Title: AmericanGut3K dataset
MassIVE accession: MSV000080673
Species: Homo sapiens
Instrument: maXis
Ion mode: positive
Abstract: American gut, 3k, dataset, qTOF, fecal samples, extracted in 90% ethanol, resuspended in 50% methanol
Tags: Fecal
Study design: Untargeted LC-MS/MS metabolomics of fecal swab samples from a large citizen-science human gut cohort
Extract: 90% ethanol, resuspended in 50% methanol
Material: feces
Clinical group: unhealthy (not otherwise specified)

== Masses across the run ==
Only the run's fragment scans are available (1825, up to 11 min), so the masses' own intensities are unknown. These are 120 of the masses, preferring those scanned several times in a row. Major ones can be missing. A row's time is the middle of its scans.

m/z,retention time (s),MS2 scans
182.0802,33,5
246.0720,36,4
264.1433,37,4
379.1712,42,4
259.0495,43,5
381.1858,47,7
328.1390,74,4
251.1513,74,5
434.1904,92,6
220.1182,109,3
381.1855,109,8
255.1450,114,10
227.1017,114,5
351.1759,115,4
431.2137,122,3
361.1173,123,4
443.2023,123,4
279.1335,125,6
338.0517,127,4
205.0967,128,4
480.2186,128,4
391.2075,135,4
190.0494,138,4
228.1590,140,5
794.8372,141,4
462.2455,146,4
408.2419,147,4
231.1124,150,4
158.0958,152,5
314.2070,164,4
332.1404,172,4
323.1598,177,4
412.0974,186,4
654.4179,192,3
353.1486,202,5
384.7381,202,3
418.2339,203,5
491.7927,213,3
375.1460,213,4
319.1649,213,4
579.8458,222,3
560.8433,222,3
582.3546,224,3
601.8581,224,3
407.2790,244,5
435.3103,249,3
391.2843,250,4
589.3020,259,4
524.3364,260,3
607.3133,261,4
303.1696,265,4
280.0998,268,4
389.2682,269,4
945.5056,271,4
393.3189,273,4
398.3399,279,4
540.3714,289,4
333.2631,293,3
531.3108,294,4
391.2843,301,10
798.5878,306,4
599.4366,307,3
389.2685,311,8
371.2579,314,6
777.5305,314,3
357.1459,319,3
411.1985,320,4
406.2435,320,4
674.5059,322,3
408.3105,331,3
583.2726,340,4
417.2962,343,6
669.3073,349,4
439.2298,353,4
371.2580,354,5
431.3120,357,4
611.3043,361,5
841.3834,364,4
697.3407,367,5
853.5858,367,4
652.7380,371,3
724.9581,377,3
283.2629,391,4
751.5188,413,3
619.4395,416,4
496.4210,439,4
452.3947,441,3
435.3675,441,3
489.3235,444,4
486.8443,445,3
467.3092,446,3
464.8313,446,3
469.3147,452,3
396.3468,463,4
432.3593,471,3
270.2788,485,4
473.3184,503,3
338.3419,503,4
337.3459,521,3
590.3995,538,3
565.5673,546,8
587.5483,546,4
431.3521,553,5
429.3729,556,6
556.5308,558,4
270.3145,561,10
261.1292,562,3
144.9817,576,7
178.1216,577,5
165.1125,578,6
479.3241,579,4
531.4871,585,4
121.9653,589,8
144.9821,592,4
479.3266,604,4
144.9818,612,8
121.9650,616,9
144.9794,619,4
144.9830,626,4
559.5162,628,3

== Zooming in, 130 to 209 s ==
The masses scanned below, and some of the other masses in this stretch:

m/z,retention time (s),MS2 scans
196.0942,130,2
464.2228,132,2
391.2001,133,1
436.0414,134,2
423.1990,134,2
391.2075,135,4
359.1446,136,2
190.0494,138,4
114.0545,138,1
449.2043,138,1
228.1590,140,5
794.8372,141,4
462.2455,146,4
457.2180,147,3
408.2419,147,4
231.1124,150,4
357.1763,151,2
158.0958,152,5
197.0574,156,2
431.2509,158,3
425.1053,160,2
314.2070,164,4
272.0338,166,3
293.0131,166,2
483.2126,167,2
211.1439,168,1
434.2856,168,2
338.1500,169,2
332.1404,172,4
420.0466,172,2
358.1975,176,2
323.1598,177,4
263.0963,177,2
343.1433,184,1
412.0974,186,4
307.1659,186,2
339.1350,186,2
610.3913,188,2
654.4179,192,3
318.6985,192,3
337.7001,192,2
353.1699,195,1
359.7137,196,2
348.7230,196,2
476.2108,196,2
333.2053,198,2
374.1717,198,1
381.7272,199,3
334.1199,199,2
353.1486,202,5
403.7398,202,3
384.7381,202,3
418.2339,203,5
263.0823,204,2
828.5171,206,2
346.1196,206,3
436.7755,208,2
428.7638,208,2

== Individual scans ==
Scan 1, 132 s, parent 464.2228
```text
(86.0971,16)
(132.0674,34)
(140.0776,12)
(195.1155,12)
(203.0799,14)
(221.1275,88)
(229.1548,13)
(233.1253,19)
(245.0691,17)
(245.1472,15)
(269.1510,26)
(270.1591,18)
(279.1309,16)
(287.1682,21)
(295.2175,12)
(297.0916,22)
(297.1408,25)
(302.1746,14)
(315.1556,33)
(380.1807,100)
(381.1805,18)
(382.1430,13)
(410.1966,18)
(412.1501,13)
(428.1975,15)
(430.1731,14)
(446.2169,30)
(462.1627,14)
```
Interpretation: C19H34N3O10+; most likely C19H33N3O10 as [M+H]+. No structure assigned. A better scan would help confirm this. Estimated probability 0.72.
Assigned peaks:
- m/z 382.1430 C13H24N3O10+ loss of C6H10
- m/z 380.1807 C18H26N3O6+
- m/z 315.1556 C14H23N2O6+
- m/z 302.1746 C18H24NO3+
- m/z 297.0916 C9H17N2O9+
- m/z 270.1591 C16H20N3O+
- m/z 245.1472 C11H21N2O4+
- m/z 245.0691 C16H9N2O+
- m/z 229.1548 C11H21N2O3+
- m/z 221.1275 C12H17N2O2+
- m/z 203.0799 C11H11N2O2+
- m/z 195.1155 C15H15+
- m/z 132.0674 C8H8N2+•
- m/z 86.0971 C5H12N+

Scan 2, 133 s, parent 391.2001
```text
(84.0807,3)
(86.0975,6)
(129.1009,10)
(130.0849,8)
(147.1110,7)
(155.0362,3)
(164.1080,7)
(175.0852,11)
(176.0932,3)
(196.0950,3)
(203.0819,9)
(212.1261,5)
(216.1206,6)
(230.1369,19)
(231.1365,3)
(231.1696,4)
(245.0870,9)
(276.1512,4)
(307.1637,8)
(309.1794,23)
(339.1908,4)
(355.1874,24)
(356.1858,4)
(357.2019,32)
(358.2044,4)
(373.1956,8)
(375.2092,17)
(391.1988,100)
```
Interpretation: C19H27N4O5+; most likely C19H26N4O5 as [M+H]+. No structure assigned. Estimated probability 0.77.
Assigned peaks:
- m/z 356.1858 C19H24N4O3+•
- m/z 309.1794 C16H25N2O4+ loss of C3H2N2O
- m/z 307.1637 C16H23N2O4+ loss of C3H4N2O
- m/z 245.0870 C8H13N4O5+
- m/z 231.1696 C11H23N2O3+
- m/z 231.1365 C15H19O2+
- m/z 203.0819 C11H11N2O2+
- m/z 175.0852 C10H11N2O+
- m/z 129.1009 C6H13N2O+
- m/z 84.0807 C5H10N+
Possible structures for C19H26N4O5 [M+H]+ (probability):
- NCCCCC(NC(=O)CC1NC(=O)C(Cc2ccccc2)NC1=O)C(=O)O (in silico) 15%
- other 85%

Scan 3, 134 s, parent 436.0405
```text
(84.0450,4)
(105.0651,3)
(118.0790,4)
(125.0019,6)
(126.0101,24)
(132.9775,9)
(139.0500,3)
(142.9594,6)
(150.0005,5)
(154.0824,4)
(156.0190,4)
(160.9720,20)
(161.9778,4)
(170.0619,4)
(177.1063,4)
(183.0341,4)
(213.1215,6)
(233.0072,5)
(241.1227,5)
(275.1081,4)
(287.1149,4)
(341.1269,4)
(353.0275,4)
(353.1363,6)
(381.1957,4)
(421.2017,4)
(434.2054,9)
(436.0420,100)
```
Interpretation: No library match. Formula: undetermined. By mass alone: 105.0651 C3H9N2O2+, 84.0450 C4H6NO+.

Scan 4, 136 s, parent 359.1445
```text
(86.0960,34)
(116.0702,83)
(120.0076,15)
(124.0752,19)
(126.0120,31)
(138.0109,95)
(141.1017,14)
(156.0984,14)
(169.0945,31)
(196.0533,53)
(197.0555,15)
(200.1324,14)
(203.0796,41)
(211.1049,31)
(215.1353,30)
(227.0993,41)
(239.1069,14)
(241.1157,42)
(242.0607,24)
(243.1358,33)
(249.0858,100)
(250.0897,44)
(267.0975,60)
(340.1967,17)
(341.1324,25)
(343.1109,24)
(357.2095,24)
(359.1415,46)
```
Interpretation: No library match. Formula: undetermined. Neutral losses: H2O to 341.1324. By mass alone: 116.0702 C5H10NO2+, 86.0960 C5H12N+.

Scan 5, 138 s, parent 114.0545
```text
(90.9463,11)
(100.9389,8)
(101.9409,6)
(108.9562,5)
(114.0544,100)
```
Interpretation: Best ion formula, uncertain: C5H8NO2+.

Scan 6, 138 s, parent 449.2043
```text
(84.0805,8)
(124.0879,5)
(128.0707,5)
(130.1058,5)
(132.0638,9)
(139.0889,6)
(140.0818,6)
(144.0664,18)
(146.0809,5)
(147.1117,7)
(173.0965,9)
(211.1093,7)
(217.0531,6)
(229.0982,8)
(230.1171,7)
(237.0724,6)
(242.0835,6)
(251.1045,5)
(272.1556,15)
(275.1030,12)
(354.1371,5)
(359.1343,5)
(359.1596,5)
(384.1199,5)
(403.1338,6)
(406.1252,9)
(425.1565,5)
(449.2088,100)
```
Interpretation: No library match. Formula: undetermined. By mass alone: 147.1117 C6H15N2O2+, 146.0809 C6H12NO3+, 84.0805 C5H10N+.

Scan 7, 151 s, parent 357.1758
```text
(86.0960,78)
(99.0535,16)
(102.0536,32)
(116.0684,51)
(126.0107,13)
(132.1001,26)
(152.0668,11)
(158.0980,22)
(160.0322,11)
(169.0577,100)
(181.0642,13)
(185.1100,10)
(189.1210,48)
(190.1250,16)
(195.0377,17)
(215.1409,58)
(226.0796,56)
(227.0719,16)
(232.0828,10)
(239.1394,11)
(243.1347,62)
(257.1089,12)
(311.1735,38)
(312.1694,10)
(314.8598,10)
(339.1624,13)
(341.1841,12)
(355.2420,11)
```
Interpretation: Best ion formula, uncertain: C15H25N4O6+. Estimated probability 0.63.
Assigned peaks:
- m/z 243.1347 C11H19N2O4+
- m/z 239.1394 C12H19N2O3+
- m/z 232.0828 C9H14NO6+
- m/z 215.1409 C13H17N3+•
- m/z 181.0642 C13H9O+
- m/z 152.0668 C3H10N3O4+
- m/z 86.0960 C5H12N+

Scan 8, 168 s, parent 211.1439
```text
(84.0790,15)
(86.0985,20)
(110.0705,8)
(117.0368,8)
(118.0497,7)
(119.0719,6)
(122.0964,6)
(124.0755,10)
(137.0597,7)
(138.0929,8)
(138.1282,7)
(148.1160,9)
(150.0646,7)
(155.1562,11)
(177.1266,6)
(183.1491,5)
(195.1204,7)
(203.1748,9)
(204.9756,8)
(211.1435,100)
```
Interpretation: C11H19N2O2+; most likely C11H18N2O2 as [M+H]+. No structure assigned.

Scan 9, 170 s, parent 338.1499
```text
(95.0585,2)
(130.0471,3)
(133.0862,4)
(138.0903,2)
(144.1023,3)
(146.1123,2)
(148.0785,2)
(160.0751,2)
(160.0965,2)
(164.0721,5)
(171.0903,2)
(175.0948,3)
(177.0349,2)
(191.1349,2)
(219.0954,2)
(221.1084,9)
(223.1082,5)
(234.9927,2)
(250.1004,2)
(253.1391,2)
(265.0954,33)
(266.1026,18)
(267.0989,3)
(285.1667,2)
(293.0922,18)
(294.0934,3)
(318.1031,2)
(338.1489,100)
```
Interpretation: [M+H]+ of C19H19N3O3; probably Zolpidem carboxylic acid, Cc1ccc2nc(-c3ccc(C(=O)O)cc3)c(CC(=O)N(C)C)n2c1 or a near isomer. Estimated probability 0.75.
Assigned peaks:
- m/z 338.1489 C19H20N3O3+ (precursor)
- m/z 293.0922 C17H13N2O3+ loss of C2H7N
- m/z 266.1026 C16H14N2O2+•
- m/z 265.0954 C16H13N2O2+ loss of C3H7NO
- m/z 223.1082 C11H15N2O3+
- m/z 221.1084 C15H13N2+
- m/z 171.0903 C11H11N2+
- m/z 160.0965 C7H14NO3+
- m/z 160.0751 C10H10NO+
- m/z 144.1023 C7H14NO2+
- m/z 138.0903 C8H12NO+
Possible structures for C19H19N3O3 [M+H]+ (probability):
- Zolpidem carboxylic acid, Cc1ccc2nc(-c3ccc(C(=O)O)cc3)c(CC(=O)N(C)C)n2c1 22%
- Cc1ccc(-c2nc3ccc(C(=O)O)cn3c2CC(=O)N(C)C)cc1 12%
- Cc1ccc(-c2nc3cc(C(=O)O)ccn3c2CC(=O)N(C)C)cc1 (in silico) 3%
- Cc1ccn2c(CC(=O)N(C)C)c(-c3ccc(C(=O)O)cc3)nc2c1 (in silico) 3%
- other 60%

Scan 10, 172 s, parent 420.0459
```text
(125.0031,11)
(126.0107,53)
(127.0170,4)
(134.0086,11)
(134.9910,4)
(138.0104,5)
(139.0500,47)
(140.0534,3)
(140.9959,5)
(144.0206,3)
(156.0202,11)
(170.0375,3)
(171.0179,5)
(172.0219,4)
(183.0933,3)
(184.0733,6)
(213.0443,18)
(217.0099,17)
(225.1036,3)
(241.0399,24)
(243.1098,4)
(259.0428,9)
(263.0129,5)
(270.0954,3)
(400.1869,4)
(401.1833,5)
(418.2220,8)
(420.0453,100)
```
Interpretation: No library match. Ranked ion formulas (unconfirmed): C15H13F3N3O6S+, score 0.14.

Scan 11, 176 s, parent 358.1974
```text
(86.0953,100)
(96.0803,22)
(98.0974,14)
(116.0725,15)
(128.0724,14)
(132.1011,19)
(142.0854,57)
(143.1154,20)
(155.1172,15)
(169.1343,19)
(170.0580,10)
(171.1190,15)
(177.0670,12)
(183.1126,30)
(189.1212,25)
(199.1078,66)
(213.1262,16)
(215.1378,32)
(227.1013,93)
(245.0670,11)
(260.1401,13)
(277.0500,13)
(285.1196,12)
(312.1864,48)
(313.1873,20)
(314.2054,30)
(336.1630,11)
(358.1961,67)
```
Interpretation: C16H28N3O6+; most likely C16H27N3O6 as [M+H]+. No structure assigned. Estimated probability 0.90.
Assigned peaks:
- m/z 358.1961 C16H28N3O6+ (precursor)
- m/z 314.2054 C15H28N3O4+ loss of CO2
- m/z 285.1196 C13H19NO6+•
- m/z 260.1401 C14H18N3O2+
- m/z 227.1013 C10H15N2O4+
- m/z 215.1378 C10H19N2O3+
- m/z 213.1262 C15H17O+
- m/z 199.1078 C9H15N2O3+
- m/z 183.1126 C9H15N2O2+
- m/z 170.0580 C8H10O4+•
- m/z 169.1343 C9H17N2O+
- m/z 155.1172 C8H15N2O+
- m/z 142.0854 C7H12NO2+
- m/z 132.1011 C6H14NO2+
- m/z 98.0974 C6H12N+
- m/z 96.0803 C6H10N+
- m/z 86.0953 C5H12N+

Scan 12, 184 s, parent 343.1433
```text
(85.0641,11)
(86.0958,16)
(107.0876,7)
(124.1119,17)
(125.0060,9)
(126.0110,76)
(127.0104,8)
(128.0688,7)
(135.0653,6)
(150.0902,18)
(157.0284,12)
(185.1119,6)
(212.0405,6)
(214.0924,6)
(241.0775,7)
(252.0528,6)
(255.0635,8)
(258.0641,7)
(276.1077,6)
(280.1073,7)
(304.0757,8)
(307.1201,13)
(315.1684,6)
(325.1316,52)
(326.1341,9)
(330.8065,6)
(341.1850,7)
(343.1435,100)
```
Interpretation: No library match. Formula: undetermined. Neutral losses: H2O to 325.1316. By mass alone: 124.1119 C8H14N+, 86.0958 C5H12N+.

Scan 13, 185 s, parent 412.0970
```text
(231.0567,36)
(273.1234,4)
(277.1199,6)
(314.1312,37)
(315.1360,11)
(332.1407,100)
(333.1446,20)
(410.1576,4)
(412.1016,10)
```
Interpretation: [M+H]+ of C17H18FN3O6S, probably sulfociprofloxacin, O=C(O)c1cn(C2CC2)c2cc(N3CCN(S(=O)(=O)O)CC3)c(F)cc2c1=O. Estimated probability 0.75. Likely class: Quinolines and derivatives.
Assigned peaks:
- m/z 332.1407 C17H19FN3O3+ loss of SO3
- m/z 314.1312 C17H17FN3O2+ loss of H2O4S
Possible structures for C17H18FN3O6S [M+H]+ (probability):
- sulfociprofloxacin, O=C(O)c1cn(C2CC2)c2cc(N3CCN(S(=O)(=O)O)CC3)c(F)cc2c1=O 75%
- other 25%

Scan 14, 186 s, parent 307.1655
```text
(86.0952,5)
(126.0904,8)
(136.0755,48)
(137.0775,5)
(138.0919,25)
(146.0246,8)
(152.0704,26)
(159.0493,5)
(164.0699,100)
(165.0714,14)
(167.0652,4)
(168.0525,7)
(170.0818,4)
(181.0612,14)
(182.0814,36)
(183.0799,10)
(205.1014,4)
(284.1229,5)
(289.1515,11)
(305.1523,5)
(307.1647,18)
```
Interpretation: The ion is C16H23N2O4+. Estimated probability 0.99.
Assigned peaks:
- m/z 307.1647 C16H23N2O4+ (precursor)
- m/z 183.0799 C13H11O+
- m/z 182.0814 C9H12NO3+
- m/z 181.0612 C8H9N2O3+
- m/z 170.0818 C8H12NO3+
- m/z 164.0699 C9H10NO2+
- m/z 152.0704 C8H10NO2+
- m/z 138.0919 C8H12NO+
- m/z 136.0755 C8H10NO+
- m/z 126.0904 C7H12NO+
- m/z 86.0952 C5H12N+

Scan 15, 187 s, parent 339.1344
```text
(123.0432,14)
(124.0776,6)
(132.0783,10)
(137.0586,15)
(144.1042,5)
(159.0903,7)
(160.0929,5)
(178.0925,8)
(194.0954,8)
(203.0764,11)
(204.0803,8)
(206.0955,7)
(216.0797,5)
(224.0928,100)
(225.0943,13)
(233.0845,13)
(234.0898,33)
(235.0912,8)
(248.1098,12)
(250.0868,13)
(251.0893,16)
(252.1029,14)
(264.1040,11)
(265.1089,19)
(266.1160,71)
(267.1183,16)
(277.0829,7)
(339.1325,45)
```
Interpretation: Tentatively COc1cc(C2NC(C(=O)O)Cc3c2[nH]c2ccccc32)ccc1O or a related isomer (C19H18N2O4, [M+H]+). Estimated probability 0.51.
Assigned peaks:
- m/z 339.1325 C19H19N2O4+ (precursor)
- m/z 266.1160 C17H16NO2+ loss of C2H3NO2
- m/z 265.1089 C17H15NO2+•
- m/z 252.1029 C16H14NO2+ loss of C3H5NO2
- m/z 250.0868 C16H12NO2+ loss of C3H7NO2
- m/z 234.0898 C16H12NO+
- m/z 233.0845 C16H11NO+•
- m/z 224.0928 C11H14NO4+
- m/z 216.0797 C16H10N+
- m/z 206.0955 C15H12N+
- m/z 204.0803 C15H10N+
- m/z 194.0954 C14H12N+
- m/z 159.0903 C10H11N2+
- m/z 137.0586 C8H9O2+
- m/z 123.0432 C7H7O2+
Possible structures for C19H18N2O4 [M+H]+ (probability):
- COc1cc(C2NC(C(=O)O)Cc3c2[nH]c2ccccc32)ccc1O 27%
- COc1ccc(C2NC(C(=O)O)Cc3c2[nH]c2ccccc32)cc1O 15%
- other 58%

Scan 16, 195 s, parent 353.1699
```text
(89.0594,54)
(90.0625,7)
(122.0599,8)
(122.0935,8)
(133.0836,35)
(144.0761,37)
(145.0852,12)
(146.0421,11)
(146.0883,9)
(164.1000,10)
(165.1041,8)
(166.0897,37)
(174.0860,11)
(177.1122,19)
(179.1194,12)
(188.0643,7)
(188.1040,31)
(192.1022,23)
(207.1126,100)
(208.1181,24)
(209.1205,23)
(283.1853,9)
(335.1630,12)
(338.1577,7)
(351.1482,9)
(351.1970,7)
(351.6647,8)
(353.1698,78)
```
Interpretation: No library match. Formula: undetermined. Neutral losses: C6H10O4 to 207.1126. By mass alone: 174.0860 C6H12N3O3+, 89.0594 C4H9O2+.

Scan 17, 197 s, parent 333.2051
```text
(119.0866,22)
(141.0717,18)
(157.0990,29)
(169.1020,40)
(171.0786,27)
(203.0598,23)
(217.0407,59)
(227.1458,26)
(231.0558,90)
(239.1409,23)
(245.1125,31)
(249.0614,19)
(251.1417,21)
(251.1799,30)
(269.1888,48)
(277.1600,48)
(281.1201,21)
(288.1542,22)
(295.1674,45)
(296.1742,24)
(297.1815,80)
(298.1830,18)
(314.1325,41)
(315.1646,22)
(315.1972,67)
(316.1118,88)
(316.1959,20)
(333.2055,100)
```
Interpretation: C20H29O4+; most likely C20H28O4 as [M+H]+. No structure assigned.

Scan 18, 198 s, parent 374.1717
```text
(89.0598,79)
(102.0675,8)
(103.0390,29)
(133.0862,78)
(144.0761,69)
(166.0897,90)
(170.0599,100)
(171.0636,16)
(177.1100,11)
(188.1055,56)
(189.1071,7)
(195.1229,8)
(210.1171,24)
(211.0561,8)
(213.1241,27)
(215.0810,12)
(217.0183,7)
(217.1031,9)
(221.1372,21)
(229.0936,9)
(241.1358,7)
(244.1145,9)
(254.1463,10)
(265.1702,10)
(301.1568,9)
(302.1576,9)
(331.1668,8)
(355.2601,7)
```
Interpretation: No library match. Formula: undetermined. By mass alone: 133.0862 C6H13O3+, 103.0390 C4H7O3+, 89.0598 C4H9O2+.

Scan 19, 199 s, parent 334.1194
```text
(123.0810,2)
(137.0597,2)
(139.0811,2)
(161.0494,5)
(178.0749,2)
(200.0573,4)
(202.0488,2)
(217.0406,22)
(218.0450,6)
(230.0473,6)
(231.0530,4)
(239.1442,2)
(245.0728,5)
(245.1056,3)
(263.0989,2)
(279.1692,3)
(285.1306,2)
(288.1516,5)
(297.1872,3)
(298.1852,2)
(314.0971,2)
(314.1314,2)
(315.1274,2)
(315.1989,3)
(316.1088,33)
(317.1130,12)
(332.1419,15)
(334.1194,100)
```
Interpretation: C16H17FN3O4+; most likely C16H16FN3O4 as [M+H]+. No structure assigned. Estimated probability 0.93.
Assigned peaks:
- m/z 334.1194 C16H17FN3O4+ (precursor)
- m/z 316.1088 C16H15FN3O3+ loss of H2O
- m/z 245.0728 C13H10FN2O2+ loss of C3H7NO2
- m/z 231.0530 C12H9NO4+•
- m/z 202.0488 C11H8NO3+
- m/z 161.0494 C9H6FN2+
Possible structures for C16H16FN3O4 [M+H]+ (probability):
- O=CNCCNc1cc2c(cc1F)c(=O)c(C(=O)O)cn2C1CC1 (in silico) 17%
- CC1COc2c(N3CC(N)C3)c(F)cc3c(=O)c(C(=O)O)cn1c23 8%
- other 75%

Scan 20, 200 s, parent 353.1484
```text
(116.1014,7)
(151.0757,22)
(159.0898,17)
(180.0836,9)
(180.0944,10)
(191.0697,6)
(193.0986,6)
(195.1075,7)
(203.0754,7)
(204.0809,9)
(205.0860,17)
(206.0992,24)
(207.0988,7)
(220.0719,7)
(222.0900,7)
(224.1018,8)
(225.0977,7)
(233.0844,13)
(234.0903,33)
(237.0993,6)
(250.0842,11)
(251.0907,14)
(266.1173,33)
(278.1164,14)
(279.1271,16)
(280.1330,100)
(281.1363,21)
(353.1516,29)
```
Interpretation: [M+H]+ of C20H20N2O4, probably CCOc1cc(C2NC(C(=O)O)Cc3c2[nH]c2ccccc32)ccc1O. Estimated probability 0.70.
Assigned peaks:
- m/z 353.1516 C20H21N2O4+ (precursor)
- m/z 280.1330 C18H18NO2+ loss of C2H3NO2
- m/z 278.1164 C18H16NO2+ loss of C2H5NO2
- m/z 266.1173 C17H16NO2+ loss of C3H5NO2
- m/z 250.0842 C16H12NO2+
- m/z 234.0903 C16H12NO+
- m/z 233.0844 C16H11NO+•
- m/z 222.0900 C15H12NO+
- m/z 205.0860 C12H13O3+
- m/z 204.0809 C15H10N+
- m/z 191.0697 C11H11O3+
- m/z 151.0757 C9H11O2+
Possible structures for C20H20N2O4 [M+H]+ (probability):
- CCOc1cc(C2NC(C(=O)O)Cc3c2[nH]c2ccccc32)ccc1O 70%
- CCOc1ccc(C2NC(C(=O)O)Cc3c2[nH]c2ccccc32)cc1O 6%
- other 24%

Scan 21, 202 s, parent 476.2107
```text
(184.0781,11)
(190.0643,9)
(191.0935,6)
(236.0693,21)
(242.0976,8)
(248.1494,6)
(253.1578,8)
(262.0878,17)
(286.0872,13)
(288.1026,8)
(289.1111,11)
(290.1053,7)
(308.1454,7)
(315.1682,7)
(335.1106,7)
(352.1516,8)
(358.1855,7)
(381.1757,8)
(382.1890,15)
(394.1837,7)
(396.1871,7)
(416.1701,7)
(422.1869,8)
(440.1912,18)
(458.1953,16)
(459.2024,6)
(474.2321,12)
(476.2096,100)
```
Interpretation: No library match. Formula: undetermined. Neutral losses: 2 H2O to 440.1912.

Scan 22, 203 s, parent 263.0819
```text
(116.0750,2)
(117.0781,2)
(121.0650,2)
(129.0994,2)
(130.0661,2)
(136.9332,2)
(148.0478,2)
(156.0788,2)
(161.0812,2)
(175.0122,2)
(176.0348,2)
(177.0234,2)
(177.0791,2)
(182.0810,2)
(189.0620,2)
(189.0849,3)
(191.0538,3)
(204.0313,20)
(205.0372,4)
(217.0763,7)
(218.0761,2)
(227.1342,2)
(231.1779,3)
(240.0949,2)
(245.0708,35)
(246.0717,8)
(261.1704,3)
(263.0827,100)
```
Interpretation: C13H12FN2O3+; most likely C13H11FN2O3 as [M+H]+. No structure assigned. Estimated probability 0.75.
Assigned peaks:
- m/z 263.0827 C13H12FN2O3+ (precursor)
- m/z 245.0708 C13H10FN2O2+ loss of H2O
- m/z 217.0763 C12H10FN2O+ loss of CH2O2
- m/z 204.0313 C10H5FN2O2+•
- m/z 176.0348 C9H6NO3+ loss of C4H6FN
Possible structures for C13H11FN2O3 [M+H]+ (probability):
- Nc1cc2c(cc1F)c(=O)c(C(=O)O)cn2C1CC1 38%
- Nc1c(F)ccc2c1c(=O)c(C(=O)O)cn2C1CC1 14%
- other 48%

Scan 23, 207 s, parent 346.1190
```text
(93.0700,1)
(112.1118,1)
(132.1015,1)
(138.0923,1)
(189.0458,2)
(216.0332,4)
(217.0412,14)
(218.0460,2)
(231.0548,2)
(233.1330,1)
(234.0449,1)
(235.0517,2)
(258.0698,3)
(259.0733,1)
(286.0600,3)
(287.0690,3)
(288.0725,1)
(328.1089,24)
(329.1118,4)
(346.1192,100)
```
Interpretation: [M+H]+ of C17H16FN3O4; best candidate, uncertain: 3-oxociprofloxacin, O=C1CN(c2cc3c(cc2F)c(=O)c(C(=O)O)cn3C2CC2)CCN1. Estimated probability 0.69.
Assigned peaks:
- m/z 346.1192 C17H17FN3O4+ (precursor)
- m/z 328.1089 C17H15FN3O3+ loss of H2O
- m/z 286.0600 C14H9FN3O3+ loss of C3H8O
- m/z 258.0698 C15H11FO3+•
- m/z 235.0517 C11H8FN2O3+
- m/z 217.0412 C11H6FN2O2+
- m/z 216.0332 C11H5FN2O2+•
- m/z 189.0458 C10H6FN2O+
Possible structures for C17H16FN3O4 [M+H]+ (probability):
- 3-oxociprofloxacin, O=C1CN(c2cc3c(cc2F)c(=O)c(C(=O)O)cn3C2CC2)CCN1 69%
- other 31%

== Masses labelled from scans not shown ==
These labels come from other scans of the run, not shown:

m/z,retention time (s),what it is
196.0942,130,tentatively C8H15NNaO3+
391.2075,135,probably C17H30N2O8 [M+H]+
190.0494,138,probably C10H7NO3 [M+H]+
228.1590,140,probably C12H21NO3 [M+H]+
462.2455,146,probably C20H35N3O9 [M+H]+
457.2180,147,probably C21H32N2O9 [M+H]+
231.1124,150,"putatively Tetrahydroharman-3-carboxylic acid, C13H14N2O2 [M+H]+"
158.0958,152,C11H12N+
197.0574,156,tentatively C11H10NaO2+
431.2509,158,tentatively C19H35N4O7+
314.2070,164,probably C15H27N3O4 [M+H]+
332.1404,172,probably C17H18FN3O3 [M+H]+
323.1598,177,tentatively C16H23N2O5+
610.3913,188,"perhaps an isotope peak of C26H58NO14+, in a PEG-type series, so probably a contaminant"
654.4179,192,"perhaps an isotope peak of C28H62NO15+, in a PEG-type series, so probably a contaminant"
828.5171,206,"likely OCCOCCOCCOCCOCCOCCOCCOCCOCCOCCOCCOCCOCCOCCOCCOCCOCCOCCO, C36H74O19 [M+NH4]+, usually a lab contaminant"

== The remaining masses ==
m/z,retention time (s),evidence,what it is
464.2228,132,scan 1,probably C19H33N3O10 [M+H]+
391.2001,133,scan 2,probably C19H26N4O5 [M+H]+
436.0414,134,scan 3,no label
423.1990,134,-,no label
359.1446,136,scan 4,no label
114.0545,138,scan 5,tentatively C5H8NO2+
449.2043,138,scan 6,no label
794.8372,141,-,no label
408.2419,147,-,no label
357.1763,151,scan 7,tentatively C15H25N4O6+
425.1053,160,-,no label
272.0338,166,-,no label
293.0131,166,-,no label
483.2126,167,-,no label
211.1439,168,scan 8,probably C11H18N2O2 [M+H]+
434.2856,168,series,"probably an ethoxylated polymer, one of a series with steps of C2H4O"
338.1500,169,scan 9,"likely Zolpidem carboxylic acid or an isomer, C19H19N3O3 [M+H]+"
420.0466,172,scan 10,no label
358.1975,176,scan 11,probably C16H27N3O6 [M+H]+
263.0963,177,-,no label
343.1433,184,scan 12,no label
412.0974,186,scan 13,"likely sulfociprofloxacin, C17H18FN3O6S [M+H]+"
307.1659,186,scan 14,C16H23N2O4+
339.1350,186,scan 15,"tentatively COc1cc(C2NC(C(=O)O)Cc3c2[nH]c2ccccc32)ccc1O or an isomer, C19H18N2O4 [M+H]+"
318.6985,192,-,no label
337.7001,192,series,"probably an ethoxylated polymer, one of a series with steps of C2H4O"
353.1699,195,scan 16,no label
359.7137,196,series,"probably an ethoxylated polymer, one of a series with steps of C2H4O"
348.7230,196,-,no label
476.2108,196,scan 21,no label
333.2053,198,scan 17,probably C20H28O4 [M+H]+
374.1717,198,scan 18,no label
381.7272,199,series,"probably an ethoxylated polymer, one of a series with steps of C2H4O"
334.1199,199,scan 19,probably C16H16FN3O4 [M+H]+
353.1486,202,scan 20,"likely CCOc1cc(C2NC(C(=O)O)Cc3c2[nH]c2ccccc32)ccc1O, C20H20N2O4 [M+H]+"
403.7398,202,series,"probably an ethoxylated polymer, one of a series with steps of C2H4O"
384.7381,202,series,"probably an ethoxylated polymer, one of a series with steps of C2H4O"
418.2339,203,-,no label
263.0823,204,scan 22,probably C13H11FN2O3 [M+H]+
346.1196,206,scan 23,"tentatively 3-oxociprofloxacin, C17H16FN3O4 [M+H]+"
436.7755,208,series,"probably an ethoxylated polymer, one of a series with steps of C2H4O"
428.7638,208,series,"probably an ethoxylated polymer, one of a series with steps of C2H4O"